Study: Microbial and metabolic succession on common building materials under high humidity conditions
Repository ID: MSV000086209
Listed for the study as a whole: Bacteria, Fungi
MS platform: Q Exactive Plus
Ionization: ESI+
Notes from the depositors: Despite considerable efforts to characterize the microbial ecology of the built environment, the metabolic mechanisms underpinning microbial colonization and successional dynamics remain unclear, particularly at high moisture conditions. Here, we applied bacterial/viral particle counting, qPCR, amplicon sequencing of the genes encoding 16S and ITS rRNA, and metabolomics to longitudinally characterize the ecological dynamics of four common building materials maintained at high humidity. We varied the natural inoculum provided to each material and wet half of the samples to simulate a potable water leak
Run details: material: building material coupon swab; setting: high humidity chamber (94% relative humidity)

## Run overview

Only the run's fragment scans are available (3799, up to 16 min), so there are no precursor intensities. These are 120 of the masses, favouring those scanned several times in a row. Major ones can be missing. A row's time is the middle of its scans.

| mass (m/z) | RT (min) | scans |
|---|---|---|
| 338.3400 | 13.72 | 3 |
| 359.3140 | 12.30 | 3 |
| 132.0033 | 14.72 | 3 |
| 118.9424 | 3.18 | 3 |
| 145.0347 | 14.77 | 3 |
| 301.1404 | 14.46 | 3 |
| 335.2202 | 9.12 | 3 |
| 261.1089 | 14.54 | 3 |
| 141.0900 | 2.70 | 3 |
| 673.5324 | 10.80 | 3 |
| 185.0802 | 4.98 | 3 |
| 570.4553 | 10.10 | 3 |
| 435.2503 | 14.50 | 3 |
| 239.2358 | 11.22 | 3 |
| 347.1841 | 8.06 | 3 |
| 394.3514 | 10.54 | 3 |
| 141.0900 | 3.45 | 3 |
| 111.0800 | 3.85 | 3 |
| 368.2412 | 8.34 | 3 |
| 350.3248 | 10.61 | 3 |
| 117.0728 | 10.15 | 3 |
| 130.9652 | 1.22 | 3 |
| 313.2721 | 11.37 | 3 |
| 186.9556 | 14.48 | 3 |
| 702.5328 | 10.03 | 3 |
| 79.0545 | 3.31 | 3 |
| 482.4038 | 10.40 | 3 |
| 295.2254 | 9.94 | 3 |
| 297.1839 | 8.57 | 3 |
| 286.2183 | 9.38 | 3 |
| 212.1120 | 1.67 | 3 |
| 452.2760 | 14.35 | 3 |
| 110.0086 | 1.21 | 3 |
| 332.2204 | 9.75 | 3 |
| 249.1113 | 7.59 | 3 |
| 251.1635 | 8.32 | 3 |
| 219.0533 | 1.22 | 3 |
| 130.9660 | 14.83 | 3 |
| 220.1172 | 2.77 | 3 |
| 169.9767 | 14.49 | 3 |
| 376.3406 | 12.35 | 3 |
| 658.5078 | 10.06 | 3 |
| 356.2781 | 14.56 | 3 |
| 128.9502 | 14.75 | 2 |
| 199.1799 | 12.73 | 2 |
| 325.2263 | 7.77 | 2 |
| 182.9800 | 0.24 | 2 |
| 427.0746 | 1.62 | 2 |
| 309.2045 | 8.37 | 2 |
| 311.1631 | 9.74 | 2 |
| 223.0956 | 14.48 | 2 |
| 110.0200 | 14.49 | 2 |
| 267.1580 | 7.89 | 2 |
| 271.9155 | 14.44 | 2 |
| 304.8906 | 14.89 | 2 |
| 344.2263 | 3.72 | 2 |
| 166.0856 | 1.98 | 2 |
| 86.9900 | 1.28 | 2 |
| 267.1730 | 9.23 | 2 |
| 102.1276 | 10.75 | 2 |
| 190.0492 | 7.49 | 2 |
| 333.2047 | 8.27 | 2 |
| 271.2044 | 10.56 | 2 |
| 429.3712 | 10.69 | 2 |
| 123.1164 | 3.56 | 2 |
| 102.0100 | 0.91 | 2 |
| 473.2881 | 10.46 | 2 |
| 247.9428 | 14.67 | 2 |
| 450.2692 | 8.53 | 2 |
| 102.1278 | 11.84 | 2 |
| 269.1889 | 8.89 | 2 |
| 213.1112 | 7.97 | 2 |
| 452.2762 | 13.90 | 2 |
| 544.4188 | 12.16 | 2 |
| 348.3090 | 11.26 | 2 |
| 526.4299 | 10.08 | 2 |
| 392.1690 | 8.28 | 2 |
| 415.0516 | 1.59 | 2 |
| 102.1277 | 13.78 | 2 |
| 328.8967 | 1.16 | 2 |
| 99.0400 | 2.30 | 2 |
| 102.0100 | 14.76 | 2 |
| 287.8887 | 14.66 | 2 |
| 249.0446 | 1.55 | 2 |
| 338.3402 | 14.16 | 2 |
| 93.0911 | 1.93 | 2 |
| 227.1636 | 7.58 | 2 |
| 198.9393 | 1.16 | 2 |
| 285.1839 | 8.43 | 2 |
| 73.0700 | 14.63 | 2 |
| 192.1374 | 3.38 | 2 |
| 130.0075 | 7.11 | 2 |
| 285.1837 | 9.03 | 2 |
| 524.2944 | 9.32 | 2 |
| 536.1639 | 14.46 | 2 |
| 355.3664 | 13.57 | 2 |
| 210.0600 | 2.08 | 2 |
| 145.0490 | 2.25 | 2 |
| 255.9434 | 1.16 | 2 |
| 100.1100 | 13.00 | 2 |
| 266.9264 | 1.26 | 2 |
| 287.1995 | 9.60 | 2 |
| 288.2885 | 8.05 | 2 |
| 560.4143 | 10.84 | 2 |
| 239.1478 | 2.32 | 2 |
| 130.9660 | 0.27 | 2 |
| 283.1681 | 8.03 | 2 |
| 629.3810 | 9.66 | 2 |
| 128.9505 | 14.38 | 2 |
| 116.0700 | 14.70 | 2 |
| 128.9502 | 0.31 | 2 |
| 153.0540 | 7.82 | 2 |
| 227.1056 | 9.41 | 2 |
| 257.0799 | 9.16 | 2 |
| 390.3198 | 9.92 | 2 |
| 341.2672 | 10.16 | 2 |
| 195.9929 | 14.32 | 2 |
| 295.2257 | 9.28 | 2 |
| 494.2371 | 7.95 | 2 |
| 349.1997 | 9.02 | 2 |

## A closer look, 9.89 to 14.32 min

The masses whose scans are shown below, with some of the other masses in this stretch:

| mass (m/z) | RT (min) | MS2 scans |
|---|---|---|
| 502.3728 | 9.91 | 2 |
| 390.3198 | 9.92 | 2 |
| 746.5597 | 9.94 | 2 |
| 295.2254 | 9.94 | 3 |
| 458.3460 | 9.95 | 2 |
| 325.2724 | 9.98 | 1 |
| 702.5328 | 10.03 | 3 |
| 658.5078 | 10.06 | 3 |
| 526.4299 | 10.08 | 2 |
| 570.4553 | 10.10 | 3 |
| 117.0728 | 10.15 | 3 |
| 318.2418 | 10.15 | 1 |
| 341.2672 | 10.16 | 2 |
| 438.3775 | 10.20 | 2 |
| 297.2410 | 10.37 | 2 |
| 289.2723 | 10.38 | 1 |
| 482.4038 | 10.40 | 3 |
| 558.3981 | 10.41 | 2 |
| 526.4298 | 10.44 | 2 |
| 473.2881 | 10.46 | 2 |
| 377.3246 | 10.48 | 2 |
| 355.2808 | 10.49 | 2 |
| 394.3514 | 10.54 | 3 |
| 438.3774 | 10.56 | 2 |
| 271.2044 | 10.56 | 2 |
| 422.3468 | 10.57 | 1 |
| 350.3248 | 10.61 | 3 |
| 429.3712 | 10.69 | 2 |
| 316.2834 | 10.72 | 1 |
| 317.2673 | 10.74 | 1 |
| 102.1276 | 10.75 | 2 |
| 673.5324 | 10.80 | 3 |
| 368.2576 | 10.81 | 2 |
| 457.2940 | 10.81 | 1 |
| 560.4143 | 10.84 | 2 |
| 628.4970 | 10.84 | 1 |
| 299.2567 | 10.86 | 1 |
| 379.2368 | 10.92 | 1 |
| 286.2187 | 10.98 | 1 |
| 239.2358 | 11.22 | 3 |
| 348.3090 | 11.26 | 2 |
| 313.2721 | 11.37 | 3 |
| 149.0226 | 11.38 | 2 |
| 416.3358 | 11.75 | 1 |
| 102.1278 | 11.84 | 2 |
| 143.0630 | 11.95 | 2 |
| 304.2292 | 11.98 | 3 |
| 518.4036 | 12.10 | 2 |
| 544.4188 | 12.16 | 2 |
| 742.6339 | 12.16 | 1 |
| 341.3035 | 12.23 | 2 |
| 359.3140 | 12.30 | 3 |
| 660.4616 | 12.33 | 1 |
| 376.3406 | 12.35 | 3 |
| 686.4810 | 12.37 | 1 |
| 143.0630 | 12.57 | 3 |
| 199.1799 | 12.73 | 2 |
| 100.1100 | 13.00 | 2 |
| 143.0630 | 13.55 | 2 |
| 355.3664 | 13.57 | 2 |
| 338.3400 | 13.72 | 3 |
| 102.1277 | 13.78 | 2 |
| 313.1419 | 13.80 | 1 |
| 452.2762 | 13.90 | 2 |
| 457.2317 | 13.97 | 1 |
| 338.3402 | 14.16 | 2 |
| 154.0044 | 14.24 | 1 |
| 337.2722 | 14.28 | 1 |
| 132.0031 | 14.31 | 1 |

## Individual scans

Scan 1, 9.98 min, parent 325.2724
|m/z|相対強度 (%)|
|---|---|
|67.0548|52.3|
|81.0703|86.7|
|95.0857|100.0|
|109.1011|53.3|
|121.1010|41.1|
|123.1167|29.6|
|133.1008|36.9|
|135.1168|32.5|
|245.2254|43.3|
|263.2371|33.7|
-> Ion formula C20H37O3+; adduct and structure open.

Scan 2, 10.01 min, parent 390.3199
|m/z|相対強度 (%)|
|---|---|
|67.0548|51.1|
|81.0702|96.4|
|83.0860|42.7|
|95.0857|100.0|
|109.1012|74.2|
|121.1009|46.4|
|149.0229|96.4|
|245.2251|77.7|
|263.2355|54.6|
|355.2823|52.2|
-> Fragment formulas: 245.2251 C18H29+, 95.0857 C7H11+, 81.0702 C6H9+. C21H44NO5+; most likely C21H40O5 as [M+NH4]+. No structure assigned.

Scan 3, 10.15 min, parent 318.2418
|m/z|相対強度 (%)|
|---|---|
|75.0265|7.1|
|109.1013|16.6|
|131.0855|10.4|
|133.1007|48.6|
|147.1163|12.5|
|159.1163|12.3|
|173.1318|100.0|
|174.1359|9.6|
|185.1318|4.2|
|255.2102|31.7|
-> Ion formula C20H32NO2+; adduct and structure open. Class: Prenol lipids.

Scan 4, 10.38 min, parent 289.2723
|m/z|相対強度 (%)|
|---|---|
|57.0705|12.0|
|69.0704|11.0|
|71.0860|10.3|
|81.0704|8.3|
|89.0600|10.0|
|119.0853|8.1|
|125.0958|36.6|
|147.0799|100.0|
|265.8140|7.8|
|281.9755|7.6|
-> Ion formula probably C17H37O3+. This spectrum alone may not be enough to confirm it.

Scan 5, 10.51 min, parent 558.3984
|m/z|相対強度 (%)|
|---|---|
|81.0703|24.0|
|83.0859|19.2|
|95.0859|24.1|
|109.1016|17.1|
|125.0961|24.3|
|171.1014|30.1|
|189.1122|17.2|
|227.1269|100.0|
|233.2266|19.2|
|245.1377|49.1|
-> C30H56NO8+; most likely C30H52O8 as [M+NH4]+. No structure assigned.

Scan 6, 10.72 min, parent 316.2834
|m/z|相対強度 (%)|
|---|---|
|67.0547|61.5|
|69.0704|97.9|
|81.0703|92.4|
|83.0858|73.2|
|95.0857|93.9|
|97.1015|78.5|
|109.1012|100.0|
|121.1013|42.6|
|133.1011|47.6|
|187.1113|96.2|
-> Ion formula C18H38NO3+; adduct and structure open.
Structure candidates for C18H34O3 [M+NH4]+, most likely first:
  FA 18:1+1O, CCCCCCCCC1OC1CCCCCCCC(=O)O 48%
  none of these 52%

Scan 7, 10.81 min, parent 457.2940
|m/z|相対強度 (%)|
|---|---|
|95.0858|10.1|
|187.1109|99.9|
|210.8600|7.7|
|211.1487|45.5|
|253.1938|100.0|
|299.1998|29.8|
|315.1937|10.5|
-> Ion formula probably C28H41O5+.

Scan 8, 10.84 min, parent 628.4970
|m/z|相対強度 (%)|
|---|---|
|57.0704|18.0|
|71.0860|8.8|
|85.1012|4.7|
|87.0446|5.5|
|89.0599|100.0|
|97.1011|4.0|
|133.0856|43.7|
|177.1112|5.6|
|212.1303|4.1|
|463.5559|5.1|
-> Assigned ions: 133.0856 C6H13O3+, 89.0599 C4H9O2+, 57.0704 C4H9+. C32H70NO10+; most likely C32H66O10 as [M+NH4]+. No structure assigned. Class: Organooxygen compounds.
Structure candidates for C32H66O10 [M+NH4]+, most likely first:
  CCCCCCCCCCCCCCOCCOCCOCCOCCOCCOCCOCCOCCOCCO 50%
  none of these 50%

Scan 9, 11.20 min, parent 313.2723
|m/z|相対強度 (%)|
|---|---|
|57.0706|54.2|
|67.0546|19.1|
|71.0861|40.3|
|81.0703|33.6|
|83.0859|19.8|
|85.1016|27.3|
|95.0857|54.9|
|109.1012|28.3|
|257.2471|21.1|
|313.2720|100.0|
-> Ion formula C19H37O3+; adduct and structure open. Class: Glycerolipids.

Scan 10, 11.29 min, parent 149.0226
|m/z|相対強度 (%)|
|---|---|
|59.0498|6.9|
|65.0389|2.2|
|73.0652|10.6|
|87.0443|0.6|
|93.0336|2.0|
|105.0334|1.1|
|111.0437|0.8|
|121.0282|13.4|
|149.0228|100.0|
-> Peaks explained: 121.0282 C7H5O2+, 65.0389 C5H5+. Ion formula C8H5O3+; adduct and structure open.

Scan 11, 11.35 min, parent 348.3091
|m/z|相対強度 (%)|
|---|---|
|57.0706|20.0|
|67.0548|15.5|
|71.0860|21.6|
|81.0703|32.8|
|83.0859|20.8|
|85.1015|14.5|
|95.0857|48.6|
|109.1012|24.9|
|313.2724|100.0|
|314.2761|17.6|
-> Level 3: C19H38O4 | [M+NH4]+ | MG 16:0 or isomer. Belongs to monoacylglycerol.

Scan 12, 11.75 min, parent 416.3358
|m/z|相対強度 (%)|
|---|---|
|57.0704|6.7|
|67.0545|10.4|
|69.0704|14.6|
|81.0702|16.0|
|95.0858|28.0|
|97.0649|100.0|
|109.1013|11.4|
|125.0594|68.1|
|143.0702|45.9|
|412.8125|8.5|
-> C23H46NO5+; most likely C23H42O5 as [M+NH4]+. No structure assigned.

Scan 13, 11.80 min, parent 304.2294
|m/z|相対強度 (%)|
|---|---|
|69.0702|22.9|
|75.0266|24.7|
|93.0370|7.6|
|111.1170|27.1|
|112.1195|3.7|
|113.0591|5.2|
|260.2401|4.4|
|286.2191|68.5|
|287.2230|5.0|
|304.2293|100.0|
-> Formula only (level 4): ion C16H34NO2S+; adduct uncertain.

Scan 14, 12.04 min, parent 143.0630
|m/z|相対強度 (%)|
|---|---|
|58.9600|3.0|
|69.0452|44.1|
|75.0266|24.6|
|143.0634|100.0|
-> C6H11N2S+; most likely C6H10N2S as [M+H]+. No structure assigned.
Structure candidates for C6H10N2S [M+H]+, most likely first:
  1-(2-methylsulfanylethyl)imidazole, CSCCn1ccnc1 40%
  3-imidazol-1-ylpropane-1-thiol, SCCCn1ccnc1 14%
  1-imidazol-1-ylpropane-2-thiol, CC(S)Cn1ccnc1 10%
  none of these 36%

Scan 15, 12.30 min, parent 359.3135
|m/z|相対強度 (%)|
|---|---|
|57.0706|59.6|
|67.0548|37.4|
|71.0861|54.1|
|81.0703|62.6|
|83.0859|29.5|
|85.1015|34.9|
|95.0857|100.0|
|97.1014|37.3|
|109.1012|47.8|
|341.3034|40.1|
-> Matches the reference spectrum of MG 18:0: C21H42O4, ion [M+H]+. (monoacylglycerol)

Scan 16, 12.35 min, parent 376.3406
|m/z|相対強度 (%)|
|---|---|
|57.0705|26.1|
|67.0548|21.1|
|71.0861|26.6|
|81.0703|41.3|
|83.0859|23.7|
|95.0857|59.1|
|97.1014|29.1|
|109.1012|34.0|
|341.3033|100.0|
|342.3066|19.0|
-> Appears at about the same time as scan 15, and together they fit one molecule, C21H42O4, as [M+H]+ there and [M+NH4]+ here. Level 3: C21H42O4 | [M+NH4]+ | MG 18:0 or isomer. Belongs to monoacylglycerol.

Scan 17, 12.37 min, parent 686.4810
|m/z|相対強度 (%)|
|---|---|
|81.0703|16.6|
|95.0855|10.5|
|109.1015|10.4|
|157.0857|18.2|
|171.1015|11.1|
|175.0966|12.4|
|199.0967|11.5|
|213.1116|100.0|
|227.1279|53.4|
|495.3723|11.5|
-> Ranked ion formulas (unconfirmed): C37H68NO10+ 0.51. If C37H68NO10+: assigned ions: 227.1279 C12H19O4+, 213.1116 C11H17O4+, 199.0967 C10H15O4+, 175.0966 C8H15O4+, 157.0857 C8H13O3+, 81.0703 C6H9+.

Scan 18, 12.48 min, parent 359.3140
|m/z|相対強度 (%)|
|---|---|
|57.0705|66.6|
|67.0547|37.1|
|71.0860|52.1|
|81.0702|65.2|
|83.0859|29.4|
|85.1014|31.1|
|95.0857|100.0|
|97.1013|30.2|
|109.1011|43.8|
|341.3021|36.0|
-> Fragments: 109.1011 C8H13+, 95.0857 C7H11+, 81.0702 C6H9+, 71.0860 C5H11+, 67.0547 C5H7+, 57.0705 C4H9+. [M+H]+ of MG 18:0, C21H42O4; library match, given at the level the spectrum supports. (monoacylglycerol)

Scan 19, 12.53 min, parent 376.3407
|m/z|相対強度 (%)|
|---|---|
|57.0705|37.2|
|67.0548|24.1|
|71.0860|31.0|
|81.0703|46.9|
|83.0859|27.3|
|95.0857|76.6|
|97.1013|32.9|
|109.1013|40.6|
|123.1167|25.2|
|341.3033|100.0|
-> This mass peaks at the same time as that of scan 15, and the two masses fit one molecule, C21H42O4, as [M+H]+ there and [M+NH4]+ here. C21H42O4, [M+NH4]+: MG 18:0 or an isomer (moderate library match). Class: monoacylglycerol.

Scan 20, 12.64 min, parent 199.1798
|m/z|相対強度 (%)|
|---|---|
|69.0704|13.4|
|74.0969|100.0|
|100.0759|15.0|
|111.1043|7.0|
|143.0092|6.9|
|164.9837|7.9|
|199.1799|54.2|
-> Assigned product ions: 100.0759 C5H10NO+, 74.0969 C4H12N+, 69.0704 C5H9+. C11H23N2O+; most likely C11H22N2O as [M+H]+. No structure assigned. Class: Organic carbonic acids and derivatives.
Structure candidates for C11H22N2O [M+H]+, most likely first:
  3-cyclohexyl-1,1-diethylurea, CCN(CC)C(=O)NC1CCCCC1 20%
  none of these 80%

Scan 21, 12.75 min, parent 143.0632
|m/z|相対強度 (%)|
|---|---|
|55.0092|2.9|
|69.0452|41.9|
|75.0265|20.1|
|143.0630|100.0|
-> C6H11N2S+; most likely C6H10N2S as [M+H]+. No structure assigned.
Structure candidates for C6H10N2S [M+H]+, most likely first:
  3-imidazol-1-ylpropane-1-thiol, SCCCn1ccnc1 25%
  1-imidazol-1-ylpropane-2-thiol, CC(S)Cn1ccnc1 9%
  2-pyrazol-1-ylpropane-2-thiol, CC(C)(S)n1cccn1 6%
  none of these 60%

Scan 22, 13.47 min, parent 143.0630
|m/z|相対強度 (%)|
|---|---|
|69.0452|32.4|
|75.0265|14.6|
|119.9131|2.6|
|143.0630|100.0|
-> C6H11N2S+; most likely C6H10N2S as [M+H]+. No structure assigned.
Structure candidates for C6H10N2S [M+H]+, most likely first:
  3-imidazol-1-ylpropane-1-thiol, SCCCn1ccnc1 24%
  1-imidazol-1-ylpropane-2-thiol, CC(S)Cn1ccnc1 9%
  2-pyrazol-1-ylpropane-2-thiol, CC(C)(S)n1cccn1 6%
  none of these 61%

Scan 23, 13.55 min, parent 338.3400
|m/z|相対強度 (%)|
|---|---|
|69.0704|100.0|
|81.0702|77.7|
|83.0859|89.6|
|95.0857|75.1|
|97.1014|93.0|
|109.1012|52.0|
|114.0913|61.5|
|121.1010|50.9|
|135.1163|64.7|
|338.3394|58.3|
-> Assigned ions: 97.1014 C7H13+, 83.0859 C6H11+, 69.0704 C5H9+. Lipid FA 22:1 amide (C22H43NO, [M+H]+), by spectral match. (fatty acid amide)

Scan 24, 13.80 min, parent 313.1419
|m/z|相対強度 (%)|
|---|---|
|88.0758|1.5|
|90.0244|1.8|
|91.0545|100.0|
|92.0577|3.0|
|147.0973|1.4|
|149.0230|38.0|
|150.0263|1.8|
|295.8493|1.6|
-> Benzyl butyl phthalate, CCCCOC(=O)c1ccccc1C(=O)OCc1ccccc1 or a close isomer (C19H20O4, [M+H]+). Class: Benzene and substituted derivatives.
Structure candidates for C19H20O4 [M+H]+, most likely first:
  Benzyl butyl phthalate, CCCCOC(=O)c1ccccc1C(=O)OCc1ccccc1 48%
  none of these 52%

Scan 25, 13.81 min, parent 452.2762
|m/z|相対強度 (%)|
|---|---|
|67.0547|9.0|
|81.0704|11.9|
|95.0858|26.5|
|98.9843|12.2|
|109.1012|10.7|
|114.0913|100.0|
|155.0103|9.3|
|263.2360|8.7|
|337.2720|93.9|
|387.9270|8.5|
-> Ion formula C21H43NO7P+; adduct and structure open.

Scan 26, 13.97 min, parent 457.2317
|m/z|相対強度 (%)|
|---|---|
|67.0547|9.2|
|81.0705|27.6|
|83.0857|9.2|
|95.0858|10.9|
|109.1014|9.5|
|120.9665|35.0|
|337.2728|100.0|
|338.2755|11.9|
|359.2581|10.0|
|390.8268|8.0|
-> Probably LPA 18:2, C21H39O7P, as [M+Na]+. A better scan would help confirm this.

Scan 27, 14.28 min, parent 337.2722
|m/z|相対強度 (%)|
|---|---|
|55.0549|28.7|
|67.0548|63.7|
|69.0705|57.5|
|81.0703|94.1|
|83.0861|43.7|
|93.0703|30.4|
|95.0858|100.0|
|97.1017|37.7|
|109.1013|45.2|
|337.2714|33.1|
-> Assigned ions: 95.0858 C7H11+, 81.0703 C6H9+, 69.0705 C5H9+, 67.0548 C5H7+. Lipid MG 18:2 (C21H38O4, [M+H-H2O]+); chains and positions are not fixed.

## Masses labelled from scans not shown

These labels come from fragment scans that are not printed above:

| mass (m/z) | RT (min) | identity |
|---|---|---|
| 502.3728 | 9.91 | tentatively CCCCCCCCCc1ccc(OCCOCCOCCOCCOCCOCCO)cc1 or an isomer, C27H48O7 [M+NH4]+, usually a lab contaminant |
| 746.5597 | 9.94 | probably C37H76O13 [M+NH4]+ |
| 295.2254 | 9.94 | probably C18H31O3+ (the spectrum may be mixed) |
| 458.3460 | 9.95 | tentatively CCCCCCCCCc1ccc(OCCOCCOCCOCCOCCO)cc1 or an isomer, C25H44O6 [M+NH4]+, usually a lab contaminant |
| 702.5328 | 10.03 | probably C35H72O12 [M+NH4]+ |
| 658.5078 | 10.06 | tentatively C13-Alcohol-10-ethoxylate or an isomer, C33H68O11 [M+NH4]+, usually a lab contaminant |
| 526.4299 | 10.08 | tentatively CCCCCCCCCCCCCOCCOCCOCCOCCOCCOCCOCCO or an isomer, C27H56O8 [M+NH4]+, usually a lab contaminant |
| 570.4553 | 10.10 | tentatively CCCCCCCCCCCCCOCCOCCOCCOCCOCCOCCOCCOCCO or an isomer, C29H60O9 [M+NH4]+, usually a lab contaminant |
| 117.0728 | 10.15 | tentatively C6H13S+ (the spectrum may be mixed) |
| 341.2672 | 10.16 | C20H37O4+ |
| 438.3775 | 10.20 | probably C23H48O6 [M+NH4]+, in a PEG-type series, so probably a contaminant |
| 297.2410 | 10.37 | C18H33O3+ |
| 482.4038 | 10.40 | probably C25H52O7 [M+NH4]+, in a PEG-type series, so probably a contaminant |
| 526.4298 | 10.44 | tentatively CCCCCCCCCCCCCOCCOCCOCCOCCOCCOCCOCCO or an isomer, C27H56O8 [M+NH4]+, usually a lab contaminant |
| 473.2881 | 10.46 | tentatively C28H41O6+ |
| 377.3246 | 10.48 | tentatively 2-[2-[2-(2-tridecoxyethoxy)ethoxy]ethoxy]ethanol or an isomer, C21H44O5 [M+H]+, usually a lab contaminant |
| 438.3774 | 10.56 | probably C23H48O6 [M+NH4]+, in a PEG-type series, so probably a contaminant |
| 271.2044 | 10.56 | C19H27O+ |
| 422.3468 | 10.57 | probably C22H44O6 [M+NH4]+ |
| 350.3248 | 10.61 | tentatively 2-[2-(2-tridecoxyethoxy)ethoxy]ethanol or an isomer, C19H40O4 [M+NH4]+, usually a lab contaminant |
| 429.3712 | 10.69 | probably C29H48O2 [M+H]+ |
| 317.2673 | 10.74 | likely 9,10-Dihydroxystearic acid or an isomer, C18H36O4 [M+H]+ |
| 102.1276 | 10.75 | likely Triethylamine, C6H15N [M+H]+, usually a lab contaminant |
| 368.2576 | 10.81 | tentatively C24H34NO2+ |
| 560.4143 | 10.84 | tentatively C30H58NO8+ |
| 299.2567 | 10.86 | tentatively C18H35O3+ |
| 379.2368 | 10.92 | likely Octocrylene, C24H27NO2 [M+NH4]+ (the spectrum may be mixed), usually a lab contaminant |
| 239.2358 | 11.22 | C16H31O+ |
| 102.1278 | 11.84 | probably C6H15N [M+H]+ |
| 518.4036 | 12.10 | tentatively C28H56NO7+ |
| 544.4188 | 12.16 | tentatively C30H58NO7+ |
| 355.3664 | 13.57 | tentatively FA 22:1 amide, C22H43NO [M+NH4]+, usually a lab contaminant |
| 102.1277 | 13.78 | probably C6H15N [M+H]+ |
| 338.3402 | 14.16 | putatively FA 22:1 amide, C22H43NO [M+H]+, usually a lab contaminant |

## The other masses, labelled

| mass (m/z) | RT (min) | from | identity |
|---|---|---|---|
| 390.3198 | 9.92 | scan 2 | probably C21H40O5 [M+NH4]+ |
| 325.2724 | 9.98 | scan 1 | C20H37O3+ |
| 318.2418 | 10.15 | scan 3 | C20H32NO2+ |
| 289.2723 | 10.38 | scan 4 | tentatively C17H37O3+ |
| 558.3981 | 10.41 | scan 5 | probably C30H52O8 [M+NH4]+ |
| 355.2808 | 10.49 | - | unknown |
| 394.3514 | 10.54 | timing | probably [M+NH4]+ of the molecule that gives 377.3246 (C21H44O5), usually a lab contaminant |
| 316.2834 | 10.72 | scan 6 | C18H38NO3+ |
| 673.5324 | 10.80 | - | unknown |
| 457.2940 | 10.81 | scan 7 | tentatively C28H41O5+ |
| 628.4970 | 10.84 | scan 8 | probably C32H66O10 [M+NH4]+ |
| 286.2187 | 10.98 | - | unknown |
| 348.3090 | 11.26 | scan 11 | tentatively MG 16:0 or an isomer, C19H38O4 [M+NH4]+ |
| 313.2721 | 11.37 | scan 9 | C19H37O3+ |
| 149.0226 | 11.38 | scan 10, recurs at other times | C8H5O3+ (perhaps background, or a peak's tail) |
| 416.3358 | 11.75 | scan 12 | probably C23H42O5 [M+NH4]+ |
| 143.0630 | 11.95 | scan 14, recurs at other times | probably C6H10N2S [M+H]+ (perhaps background, or a peak's tail) |
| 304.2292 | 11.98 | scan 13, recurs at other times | C16H34NO2S+ (perhaps background, or a peak's tail) |
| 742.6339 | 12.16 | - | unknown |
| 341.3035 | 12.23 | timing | probably [M+H-H2O]+ of the molecule that gives 359.3140 (putatively MG 18:0) |
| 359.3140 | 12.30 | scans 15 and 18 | putatively MG 18:0, C21H42O4 [M+H]+ |
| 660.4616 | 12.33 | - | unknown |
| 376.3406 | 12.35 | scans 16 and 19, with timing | probably [M+NH4]+ of the molecule that gives 359.3140 (putatively MG 18:0) |
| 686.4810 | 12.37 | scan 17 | unknown |
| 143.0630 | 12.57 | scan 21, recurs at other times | probably C6H10N2S [M+H]+ (perhaps background, or a peak's tail) |
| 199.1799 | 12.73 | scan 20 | probably C11H22N2O [M+H]+ |
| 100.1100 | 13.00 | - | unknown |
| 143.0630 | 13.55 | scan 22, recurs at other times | probably C6H10N2S [M+H]+ (perhaps background, or a peak's tail) |
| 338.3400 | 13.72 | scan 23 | putatively FA 22:1 amide, C22H43NO [M+H]+, usually a lab contaminant |
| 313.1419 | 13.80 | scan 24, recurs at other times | Benzyl butyl phthalate or an isomer, C19H20O4 [M+H]+, usually a lab contaminant (perhaps background, or a peak's tail) |
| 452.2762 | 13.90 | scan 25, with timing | probably [M+NH4]+ of the molecule that gives 457.2317 (likely LPA 18:2) |
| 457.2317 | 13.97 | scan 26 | likely LPA 18:2, C21H39O7P [M+Na]+ |
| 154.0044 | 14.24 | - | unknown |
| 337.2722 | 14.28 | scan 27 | MG 18:2, C21H38O4 [M+H-H2O]+ |
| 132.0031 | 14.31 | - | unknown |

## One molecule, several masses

- At 10.48 min, 2 masses probably come from one molecule, tentatively 2-[2-[2-(2-tridecoxyethoxy)ethoxy]ethoxy]ethanol or an isomer (C21H44O5), usually a lab contaminant: 377.3246 [M+H]+ and 394.3514 [M+NH4]+.
- At 12.30 min, 3 masses probably come from one molecule, putatively MG 18:0 (C21H42O4): 359.3140 [M+H]+, 376.3406 [M+NH4]+ and 341.3035 [M+H-H2O]+.
- At 13.97 min, 2 masses probably come from one molecule, likely LPA 18:2 (C21H39O7P): 457.2317 [M+Na]+ and 452.2762 [M+NH4]+.